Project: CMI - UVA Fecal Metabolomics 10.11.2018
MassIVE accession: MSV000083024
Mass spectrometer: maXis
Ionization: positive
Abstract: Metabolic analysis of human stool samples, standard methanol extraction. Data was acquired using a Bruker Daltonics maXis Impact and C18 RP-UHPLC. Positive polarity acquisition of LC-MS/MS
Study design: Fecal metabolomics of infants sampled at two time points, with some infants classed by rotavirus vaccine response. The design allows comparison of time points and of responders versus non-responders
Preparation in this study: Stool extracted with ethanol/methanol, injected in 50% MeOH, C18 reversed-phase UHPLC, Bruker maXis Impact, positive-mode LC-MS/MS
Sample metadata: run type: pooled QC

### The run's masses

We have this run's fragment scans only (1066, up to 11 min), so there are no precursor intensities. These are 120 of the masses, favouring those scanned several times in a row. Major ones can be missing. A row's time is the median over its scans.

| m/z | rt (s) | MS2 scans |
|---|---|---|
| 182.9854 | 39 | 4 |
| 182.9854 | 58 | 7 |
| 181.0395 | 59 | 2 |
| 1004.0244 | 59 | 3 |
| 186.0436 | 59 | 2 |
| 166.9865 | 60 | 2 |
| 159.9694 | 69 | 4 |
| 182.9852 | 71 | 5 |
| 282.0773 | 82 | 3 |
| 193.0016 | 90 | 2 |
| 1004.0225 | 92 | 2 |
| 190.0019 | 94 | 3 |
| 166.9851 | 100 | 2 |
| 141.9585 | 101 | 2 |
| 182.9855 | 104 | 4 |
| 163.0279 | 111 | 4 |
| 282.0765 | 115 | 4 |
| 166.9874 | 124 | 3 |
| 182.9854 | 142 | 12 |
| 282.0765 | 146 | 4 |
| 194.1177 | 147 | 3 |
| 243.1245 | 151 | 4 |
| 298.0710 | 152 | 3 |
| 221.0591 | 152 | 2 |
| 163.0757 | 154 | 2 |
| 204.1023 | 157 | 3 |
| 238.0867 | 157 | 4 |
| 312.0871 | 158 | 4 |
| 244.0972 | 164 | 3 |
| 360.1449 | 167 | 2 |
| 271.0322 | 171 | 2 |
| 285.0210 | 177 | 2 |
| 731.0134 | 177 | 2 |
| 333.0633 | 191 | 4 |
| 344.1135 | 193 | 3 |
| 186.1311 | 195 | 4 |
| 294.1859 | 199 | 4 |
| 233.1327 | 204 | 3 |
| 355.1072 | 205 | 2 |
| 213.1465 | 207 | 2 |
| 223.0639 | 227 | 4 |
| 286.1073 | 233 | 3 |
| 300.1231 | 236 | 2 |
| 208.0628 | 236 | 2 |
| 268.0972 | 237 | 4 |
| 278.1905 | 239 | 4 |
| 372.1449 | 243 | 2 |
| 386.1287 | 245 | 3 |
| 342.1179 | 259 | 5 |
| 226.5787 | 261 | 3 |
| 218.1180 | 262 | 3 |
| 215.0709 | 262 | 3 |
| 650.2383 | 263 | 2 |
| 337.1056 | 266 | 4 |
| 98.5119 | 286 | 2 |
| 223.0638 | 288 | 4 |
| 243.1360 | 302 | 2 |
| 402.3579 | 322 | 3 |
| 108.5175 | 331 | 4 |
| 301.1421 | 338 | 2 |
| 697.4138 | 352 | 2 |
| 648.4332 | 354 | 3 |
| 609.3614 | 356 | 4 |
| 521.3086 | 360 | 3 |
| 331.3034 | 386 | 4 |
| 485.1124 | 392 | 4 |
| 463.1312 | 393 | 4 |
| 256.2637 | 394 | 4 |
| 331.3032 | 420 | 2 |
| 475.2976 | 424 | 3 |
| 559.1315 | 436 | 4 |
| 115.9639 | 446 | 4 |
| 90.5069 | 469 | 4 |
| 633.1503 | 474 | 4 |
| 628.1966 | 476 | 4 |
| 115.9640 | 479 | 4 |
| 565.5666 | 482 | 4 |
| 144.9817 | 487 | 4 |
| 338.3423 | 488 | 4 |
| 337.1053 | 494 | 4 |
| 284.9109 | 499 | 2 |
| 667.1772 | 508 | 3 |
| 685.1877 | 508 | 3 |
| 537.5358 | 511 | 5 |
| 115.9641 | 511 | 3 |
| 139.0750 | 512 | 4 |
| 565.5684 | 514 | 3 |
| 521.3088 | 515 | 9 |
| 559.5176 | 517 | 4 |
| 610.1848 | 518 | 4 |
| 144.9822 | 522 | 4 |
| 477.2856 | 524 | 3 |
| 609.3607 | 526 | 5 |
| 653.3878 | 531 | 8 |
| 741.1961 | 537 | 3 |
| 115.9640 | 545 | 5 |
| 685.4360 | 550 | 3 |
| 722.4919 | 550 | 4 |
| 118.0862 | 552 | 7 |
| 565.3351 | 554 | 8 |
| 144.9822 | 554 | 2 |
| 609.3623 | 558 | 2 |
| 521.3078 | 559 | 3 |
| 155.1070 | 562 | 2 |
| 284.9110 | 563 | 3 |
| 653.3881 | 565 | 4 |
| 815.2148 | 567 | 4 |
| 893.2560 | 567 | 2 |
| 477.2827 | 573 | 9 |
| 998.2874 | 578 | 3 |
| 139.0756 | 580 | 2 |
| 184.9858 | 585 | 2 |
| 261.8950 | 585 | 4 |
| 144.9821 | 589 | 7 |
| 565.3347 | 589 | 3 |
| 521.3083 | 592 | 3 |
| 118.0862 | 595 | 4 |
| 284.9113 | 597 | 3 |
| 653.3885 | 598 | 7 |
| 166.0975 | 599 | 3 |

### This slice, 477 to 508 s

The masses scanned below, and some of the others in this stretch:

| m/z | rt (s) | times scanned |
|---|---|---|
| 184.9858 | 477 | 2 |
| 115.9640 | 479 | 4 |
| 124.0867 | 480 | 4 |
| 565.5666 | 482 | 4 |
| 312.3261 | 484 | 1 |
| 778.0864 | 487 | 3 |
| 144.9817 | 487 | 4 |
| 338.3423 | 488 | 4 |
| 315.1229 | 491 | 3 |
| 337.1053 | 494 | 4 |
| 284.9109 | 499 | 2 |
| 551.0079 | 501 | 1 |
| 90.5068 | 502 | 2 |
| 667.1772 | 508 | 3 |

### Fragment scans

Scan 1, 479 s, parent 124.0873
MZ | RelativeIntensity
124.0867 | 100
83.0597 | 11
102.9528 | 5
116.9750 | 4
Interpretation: Composition C6H10N3+; not identified further.
Peak formulas, by exact mass:
- 83.0597 = C4H7N2+ loss of C2H3N
- 124.0867 = precursor

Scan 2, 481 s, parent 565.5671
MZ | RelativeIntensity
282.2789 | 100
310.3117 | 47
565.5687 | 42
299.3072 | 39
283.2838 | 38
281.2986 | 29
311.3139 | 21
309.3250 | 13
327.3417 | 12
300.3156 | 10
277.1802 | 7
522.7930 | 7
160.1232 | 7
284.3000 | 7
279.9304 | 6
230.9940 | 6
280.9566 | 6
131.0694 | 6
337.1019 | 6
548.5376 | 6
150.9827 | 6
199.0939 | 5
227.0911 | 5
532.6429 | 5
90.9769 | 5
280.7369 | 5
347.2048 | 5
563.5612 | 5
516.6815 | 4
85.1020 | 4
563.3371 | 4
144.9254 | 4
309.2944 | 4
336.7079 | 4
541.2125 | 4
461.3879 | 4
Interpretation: Likely formula C36H72N2O2 ([M+H]+, ion C36H73N2O2+).
Ranked candidates for C36H72N2O2 [M+H]+:
- N-[2-(hexadecanoylamino)ethyl]octadecanamide, CCCCCCCCCCCCCCCCCC(=O)NCCNC(=O)CCCCCCCCCCCCCCC 0.20
- N-[4-(hexadecanoylamino)butyl]hexadecanamide, CCCCCCCCCCCCCCCC(=O)NCCCCNC(=O)CCCCCCCCCCCCCCC 0.04
- none of these 0.76
Peak formulas, by exact mass:
- 85.1020 = C6H13+
- 282.2789 = C18H36NO+
- 299.3072 = C18H39N2O+
- 309.3250 = C20H41N2+
- 310.3117 = C20H40NO+
- 548.5376 = C36H70NO2+ loss of NH3
- 565.5687 = precursor

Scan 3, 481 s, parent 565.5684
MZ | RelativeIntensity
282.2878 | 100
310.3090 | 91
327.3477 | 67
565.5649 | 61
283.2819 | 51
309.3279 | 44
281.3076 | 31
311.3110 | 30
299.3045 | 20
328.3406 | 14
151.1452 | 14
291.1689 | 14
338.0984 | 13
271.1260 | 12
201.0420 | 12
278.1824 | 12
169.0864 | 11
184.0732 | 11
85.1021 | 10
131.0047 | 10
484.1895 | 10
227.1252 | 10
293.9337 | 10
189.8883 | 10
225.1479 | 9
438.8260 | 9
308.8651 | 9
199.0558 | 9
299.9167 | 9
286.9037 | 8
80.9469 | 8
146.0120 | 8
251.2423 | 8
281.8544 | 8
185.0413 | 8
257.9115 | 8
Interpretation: Composition C36H73N2O2+; not identified further. A better scan would help confirm this.

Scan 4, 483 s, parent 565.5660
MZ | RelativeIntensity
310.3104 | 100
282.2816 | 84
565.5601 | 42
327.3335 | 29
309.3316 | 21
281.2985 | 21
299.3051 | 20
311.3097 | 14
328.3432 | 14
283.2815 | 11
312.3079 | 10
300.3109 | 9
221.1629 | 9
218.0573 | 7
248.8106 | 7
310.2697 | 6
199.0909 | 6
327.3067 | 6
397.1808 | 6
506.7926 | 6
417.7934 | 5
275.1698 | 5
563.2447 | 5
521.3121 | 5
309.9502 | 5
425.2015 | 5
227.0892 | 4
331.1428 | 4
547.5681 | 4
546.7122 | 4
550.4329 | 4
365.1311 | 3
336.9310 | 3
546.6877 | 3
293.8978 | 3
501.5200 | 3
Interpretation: [M+H]+ of C36H72N2O2; probably N-[2-(hexadecanoylamino)ethyl]octadecanamide, CCCCCCCCCCCCCCCCCC(=O)NCCNC(=O)CCCCCCCCCCCCCCC or a near isomer. A better scan would help confirm this.
Peak formulas, by exact mass:
- 282.2816 = C18H36NO+
- 299.3051 = C18H39N2O+
- 310.3104 = C20H40NO+

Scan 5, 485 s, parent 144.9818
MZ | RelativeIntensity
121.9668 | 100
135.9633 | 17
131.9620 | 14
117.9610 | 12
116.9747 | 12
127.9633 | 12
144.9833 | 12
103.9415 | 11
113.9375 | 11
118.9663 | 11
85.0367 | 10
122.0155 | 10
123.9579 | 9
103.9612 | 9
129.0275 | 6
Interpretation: Reads as inorganic or metal-containing ion. A better scan would help confirm this.

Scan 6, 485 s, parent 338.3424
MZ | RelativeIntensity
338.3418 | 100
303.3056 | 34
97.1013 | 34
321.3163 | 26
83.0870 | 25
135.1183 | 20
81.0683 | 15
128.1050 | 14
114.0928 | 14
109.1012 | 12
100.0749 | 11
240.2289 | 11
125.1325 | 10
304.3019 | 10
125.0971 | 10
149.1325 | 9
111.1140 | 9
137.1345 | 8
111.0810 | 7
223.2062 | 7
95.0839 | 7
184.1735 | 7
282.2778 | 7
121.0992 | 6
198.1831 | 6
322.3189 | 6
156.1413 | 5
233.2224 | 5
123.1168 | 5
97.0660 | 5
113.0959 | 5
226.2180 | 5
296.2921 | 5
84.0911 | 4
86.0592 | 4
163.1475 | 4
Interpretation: Likely formula C22H43NO ([M+H]+, ion C22H44NO+).
Peak formulas, by exact mass:
- 86.0592 = C4H8NO+
- 97.0660 = C6H9O+
- 97.1013 = C7H13+
- 100.0749 = C5H10NO+
- 109.1012 = C8H13+
- 111.0810 = C7H11O+
- 113.0959 = C7H13O+
- 114.0928 = C6H12NO+
- 123.1168 = C9H15+
- 125.0971 = C8H13O+
- 125.1325 = C9H17+
- 135.1183 = C10H15+
- 149.1325 = C11H17+
- 163.1475 = C12H19+
- 223.2062 = C15H27O+
- 226.2180 = C14H28NO+
- 282.2778 = C18H36NO+ loss of C4H8
- 303.3056 = C22H39+ loss of H2O + NH3
- 304.3019 = C21H38N+
- 321.3163 = C22H41O+ loss of NH3
- 338.3418 = precursor

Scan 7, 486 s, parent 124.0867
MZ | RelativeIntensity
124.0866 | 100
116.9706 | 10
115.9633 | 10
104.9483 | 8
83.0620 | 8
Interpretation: Composition C6H10N3+; not identified further. A better scan would help confirm this.

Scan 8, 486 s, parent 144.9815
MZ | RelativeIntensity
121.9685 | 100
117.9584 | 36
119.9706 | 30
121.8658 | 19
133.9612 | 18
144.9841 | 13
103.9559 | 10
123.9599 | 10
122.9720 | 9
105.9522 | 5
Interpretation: Ion formula probably C2H7ClO3P+. A better scan would help confirm this. Much of the strong signal is not assigned to this ion.

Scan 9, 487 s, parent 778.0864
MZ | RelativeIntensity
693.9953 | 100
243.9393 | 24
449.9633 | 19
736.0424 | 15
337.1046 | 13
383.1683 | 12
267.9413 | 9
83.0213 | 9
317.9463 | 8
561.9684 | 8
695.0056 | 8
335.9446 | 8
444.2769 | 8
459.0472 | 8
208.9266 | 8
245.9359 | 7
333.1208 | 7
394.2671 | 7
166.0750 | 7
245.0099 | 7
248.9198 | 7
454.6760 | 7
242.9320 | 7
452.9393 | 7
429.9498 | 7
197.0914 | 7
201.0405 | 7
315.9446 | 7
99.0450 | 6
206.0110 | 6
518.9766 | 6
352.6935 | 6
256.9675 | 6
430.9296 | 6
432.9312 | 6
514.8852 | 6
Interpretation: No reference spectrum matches. No confident formula. Mass differences fit C3H6 to 736.0424. Fragments with one fitting formula: 99.0450 C5H7O2+.

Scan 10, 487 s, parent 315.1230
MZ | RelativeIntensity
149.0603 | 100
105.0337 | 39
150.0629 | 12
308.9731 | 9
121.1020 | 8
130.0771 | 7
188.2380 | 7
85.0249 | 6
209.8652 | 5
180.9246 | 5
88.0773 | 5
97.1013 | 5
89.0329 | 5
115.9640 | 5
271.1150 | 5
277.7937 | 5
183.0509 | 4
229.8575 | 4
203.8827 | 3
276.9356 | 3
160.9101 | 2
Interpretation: [M+H]+ of C18H18O5; probably Diethylene glycol dibenzoate, O=C(OCCOCCOC(=O)c1ccccc1)c1ccccc1 or a near isomer. A better scan would help confirm this.
Ranked candidates for C18H18O5 [M+H]+:
- Diethylene glycol dibenzoate, O=C(OCCOCCOC(=O)c1ccccc1)c1ccccc1 0.47
- 2-[2-(2-benzoyloxyethoxy)ethyl]benzoic acid, O=C(OCCOCCc1ccccc1C(=O)O)c1ccccc1 0.03
- none of these 0.50
Peak formulas, by exact mass:
- 97.1013 = C7H13+
- 105.0337 = C7H5O+
- 121.1020 = C9H13+
- 149.0603 = C9H9O2+

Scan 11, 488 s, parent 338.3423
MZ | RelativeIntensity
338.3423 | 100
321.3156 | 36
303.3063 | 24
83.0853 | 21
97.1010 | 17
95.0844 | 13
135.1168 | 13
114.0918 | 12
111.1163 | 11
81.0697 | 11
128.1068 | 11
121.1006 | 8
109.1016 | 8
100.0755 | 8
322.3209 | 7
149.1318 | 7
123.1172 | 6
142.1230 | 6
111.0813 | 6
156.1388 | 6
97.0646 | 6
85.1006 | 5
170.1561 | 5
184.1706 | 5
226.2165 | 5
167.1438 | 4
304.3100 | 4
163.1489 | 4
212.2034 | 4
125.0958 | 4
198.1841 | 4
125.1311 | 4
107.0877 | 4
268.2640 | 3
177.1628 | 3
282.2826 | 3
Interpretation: [M+H]+ of FA 22:1 amide, C22H43NO; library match, given at the level the spectrum supports. The chain is known only by its carbons and double bonds.
Peak formulas, by exact mass:
- 81.0697 = C6H9+
- 83.0853 = C6H11+
- 85.1006 = C6H13+
- 97.0646 = C6H9O+
- 97.1010 = C7H13+
- 100.0755 = C5H10NO+
- 109.1016 = C8H13+
- 111.0813 = C7H11O+
- 111.1163 = C8H15+
- 114.0918 = C6H12NO+
- 121.1006 = C9H13+
- 123.1172 = C9H15+
- 125.0958 = C8H13O+
- 128.1068 = C7H14NO+
- 135.1168 = C10H15+
- 142.1230 = C8H16NO+
- 149.1318 = C11H17+
- 156.1388 = C9H18NO+
- 163.1489 = C12H19+
- 177.1628 = C13H21+
- 184.1706 = C11H22NO+
- 198.1841 = C12H24NO+
- 226.2165 = C14H28NO+
- 268.2640 = C17H34NO+ loss of C5H10
- 303.3063 = C22H39+ loss of H2O + NH3
- 321.3156 = C22H41O+ loss of NH3
- 338.3423 = precursor

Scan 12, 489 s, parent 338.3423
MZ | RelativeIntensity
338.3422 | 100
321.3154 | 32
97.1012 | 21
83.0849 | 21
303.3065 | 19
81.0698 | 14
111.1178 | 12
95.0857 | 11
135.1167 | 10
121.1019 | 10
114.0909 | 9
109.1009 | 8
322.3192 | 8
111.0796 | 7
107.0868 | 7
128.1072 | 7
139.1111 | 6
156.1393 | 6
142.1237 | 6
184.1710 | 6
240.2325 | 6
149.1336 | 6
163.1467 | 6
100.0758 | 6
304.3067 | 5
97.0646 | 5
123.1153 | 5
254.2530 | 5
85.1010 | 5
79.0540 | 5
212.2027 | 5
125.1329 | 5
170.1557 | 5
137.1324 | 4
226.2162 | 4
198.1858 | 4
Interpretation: [M+H]+ of FA 22:1 amide, C22H43NO; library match, given at the level the spectrum supports. Double-bond position and branching are not determined.
Peak formulas, by exact mass:
- 81.0698 = C6H9+
- 83.0849 = C6H11+
- 85.1010 = C6H13+
- 95.0857 = C7H11+
- 97.0646 = C6H9O+
- 97.1012 = C7H13+
- 100.0758 = C5H10NO+
- 107.0868 = C8H11+
- 109.1009 = C8H13+
- 111.0796 = C7H11O+
- 111.1178 = C8H15+
- 114.0909 = C6H12NO+
- 121.1019 = C9H13+
- 125.1329 = C9H17+
- 128.1072 = C7H14NO+
- 135.1167 = C10H15+
- 137.1324 = C10H17+
- 139.1111 = C9H15O+
- 142.1237 = C8H16NO+
- 149.1336 = C11H17+
- 156.1393 = C9H18NO+
- 184.1710 = C11H22NO+
- 198.1858 = C12H24NO+
- 212.2027 = C13H26NO+
- 226.2162 = C14H28NO+
- 240.2325 = C15H30NO+ loss of C7H14
- 303.3065 = C22H39+ loss of H2O + NH3
- 321.3154 = C22H41O+ loss of NH3
- 338.3422 = precursor

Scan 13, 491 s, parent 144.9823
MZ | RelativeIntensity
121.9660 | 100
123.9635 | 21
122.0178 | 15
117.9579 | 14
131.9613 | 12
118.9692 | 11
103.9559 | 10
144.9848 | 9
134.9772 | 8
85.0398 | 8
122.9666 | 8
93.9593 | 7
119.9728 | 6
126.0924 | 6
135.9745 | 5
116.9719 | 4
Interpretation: Reads as inorganic or metal-containing ion.

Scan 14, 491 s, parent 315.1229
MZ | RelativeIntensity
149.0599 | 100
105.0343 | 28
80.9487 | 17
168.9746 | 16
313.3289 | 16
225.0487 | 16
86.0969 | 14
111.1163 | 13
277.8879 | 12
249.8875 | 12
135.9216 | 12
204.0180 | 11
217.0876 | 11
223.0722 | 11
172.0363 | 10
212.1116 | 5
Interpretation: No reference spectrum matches. No confident formula. Fragments with one fitting formula: 111.1163 C8H15+, 86.0969 C5H12N+.

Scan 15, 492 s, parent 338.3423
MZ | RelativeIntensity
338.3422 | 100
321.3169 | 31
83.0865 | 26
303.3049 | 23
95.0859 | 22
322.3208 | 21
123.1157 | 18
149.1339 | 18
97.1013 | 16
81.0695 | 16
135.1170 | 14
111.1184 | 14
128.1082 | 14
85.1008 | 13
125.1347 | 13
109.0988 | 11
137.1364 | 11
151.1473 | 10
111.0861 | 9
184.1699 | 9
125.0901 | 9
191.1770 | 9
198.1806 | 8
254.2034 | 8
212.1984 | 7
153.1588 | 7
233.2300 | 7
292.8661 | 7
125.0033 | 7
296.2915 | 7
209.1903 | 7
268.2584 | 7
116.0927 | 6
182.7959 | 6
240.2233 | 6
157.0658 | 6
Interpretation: Tentatively the lipid FA 22:1 amide (C22H43NO, [M+H]+).

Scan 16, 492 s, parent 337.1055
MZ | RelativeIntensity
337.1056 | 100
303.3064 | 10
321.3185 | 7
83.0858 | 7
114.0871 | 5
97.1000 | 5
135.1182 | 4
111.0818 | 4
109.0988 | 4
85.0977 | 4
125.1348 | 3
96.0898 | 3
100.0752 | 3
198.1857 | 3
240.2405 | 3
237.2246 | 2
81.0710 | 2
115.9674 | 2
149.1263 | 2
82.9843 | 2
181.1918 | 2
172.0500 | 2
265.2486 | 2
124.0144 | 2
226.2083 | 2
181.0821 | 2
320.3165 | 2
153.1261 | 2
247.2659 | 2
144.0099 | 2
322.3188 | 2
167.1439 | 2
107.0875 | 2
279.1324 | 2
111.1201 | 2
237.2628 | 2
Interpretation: Ion formula probably C18H18NaO5+.

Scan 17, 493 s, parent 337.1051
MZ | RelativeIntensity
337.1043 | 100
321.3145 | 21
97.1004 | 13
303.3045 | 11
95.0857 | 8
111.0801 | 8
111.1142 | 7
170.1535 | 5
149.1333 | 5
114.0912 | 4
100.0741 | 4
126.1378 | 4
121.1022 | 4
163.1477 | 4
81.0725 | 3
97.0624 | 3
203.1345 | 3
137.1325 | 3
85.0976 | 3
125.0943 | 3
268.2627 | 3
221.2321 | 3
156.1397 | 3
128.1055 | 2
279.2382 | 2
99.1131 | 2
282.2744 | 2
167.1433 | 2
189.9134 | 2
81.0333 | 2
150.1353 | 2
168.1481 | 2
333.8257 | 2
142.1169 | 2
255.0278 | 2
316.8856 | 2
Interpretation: Ion formula probably C18H18NaO5+. A better scan would help confirm this.

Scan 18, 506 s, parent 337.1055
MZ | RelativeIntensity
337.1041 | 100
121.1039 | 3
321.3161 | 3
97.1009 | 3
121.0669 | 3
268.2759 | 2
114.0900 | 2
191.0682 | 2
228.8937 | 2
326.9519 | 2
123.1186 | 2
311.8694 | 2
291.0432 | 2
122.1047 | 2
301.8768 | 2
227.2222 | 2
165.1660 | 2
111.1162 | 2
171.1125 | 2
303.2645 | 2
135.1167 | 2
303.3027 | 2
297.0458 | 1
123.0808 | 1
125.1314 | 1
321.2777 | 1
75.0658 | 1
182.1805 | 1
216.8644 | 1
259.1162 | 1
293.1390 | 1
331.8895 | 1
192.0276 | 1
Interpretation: Ion formula probably C18H18NaO5+. A better scan would help confirm this.

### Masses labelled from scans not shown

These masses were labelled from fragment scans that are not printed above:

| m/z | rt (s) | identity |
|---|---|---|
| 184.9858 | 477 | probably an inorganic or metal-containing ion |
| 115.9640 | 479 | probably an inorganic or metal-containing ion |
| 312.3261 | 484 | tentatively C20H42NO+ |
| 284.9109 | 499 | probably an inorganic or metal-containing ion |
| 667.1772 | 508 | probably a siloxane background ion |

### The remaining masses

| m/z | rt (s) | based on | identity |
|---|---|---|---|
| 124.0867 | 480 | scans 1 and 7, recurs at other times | C6H10N3+ (perhaps background, or a peak's tail) |
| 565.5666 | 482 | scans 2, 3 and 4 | likely N-[2-(hexadecanoylamino)ethyl]octadecanamide or an isomer, C36H72N2O2 [M+H]+, usually a lab contaminant |
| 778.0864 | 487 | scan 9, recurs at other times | unknown (perhaps background, or a peak's tail) |
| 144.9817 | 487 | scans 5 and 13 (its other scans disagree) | probably an inorganic or metal-containing ion |
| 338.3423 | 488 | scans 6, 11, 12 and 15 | putatively FA 22:1 amide, C22H43NO [M+H]+, usually a lab contaminant |
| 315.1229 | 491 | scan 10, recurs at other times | likely Diethylene glycol dibenzoate or an isomer, C18H18O5 [M+H]+, usually a lab contaminant (perhaps background, or a peak's tail) |
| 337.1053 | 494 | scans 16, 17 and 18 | tentatively C18H18NaO5+ |
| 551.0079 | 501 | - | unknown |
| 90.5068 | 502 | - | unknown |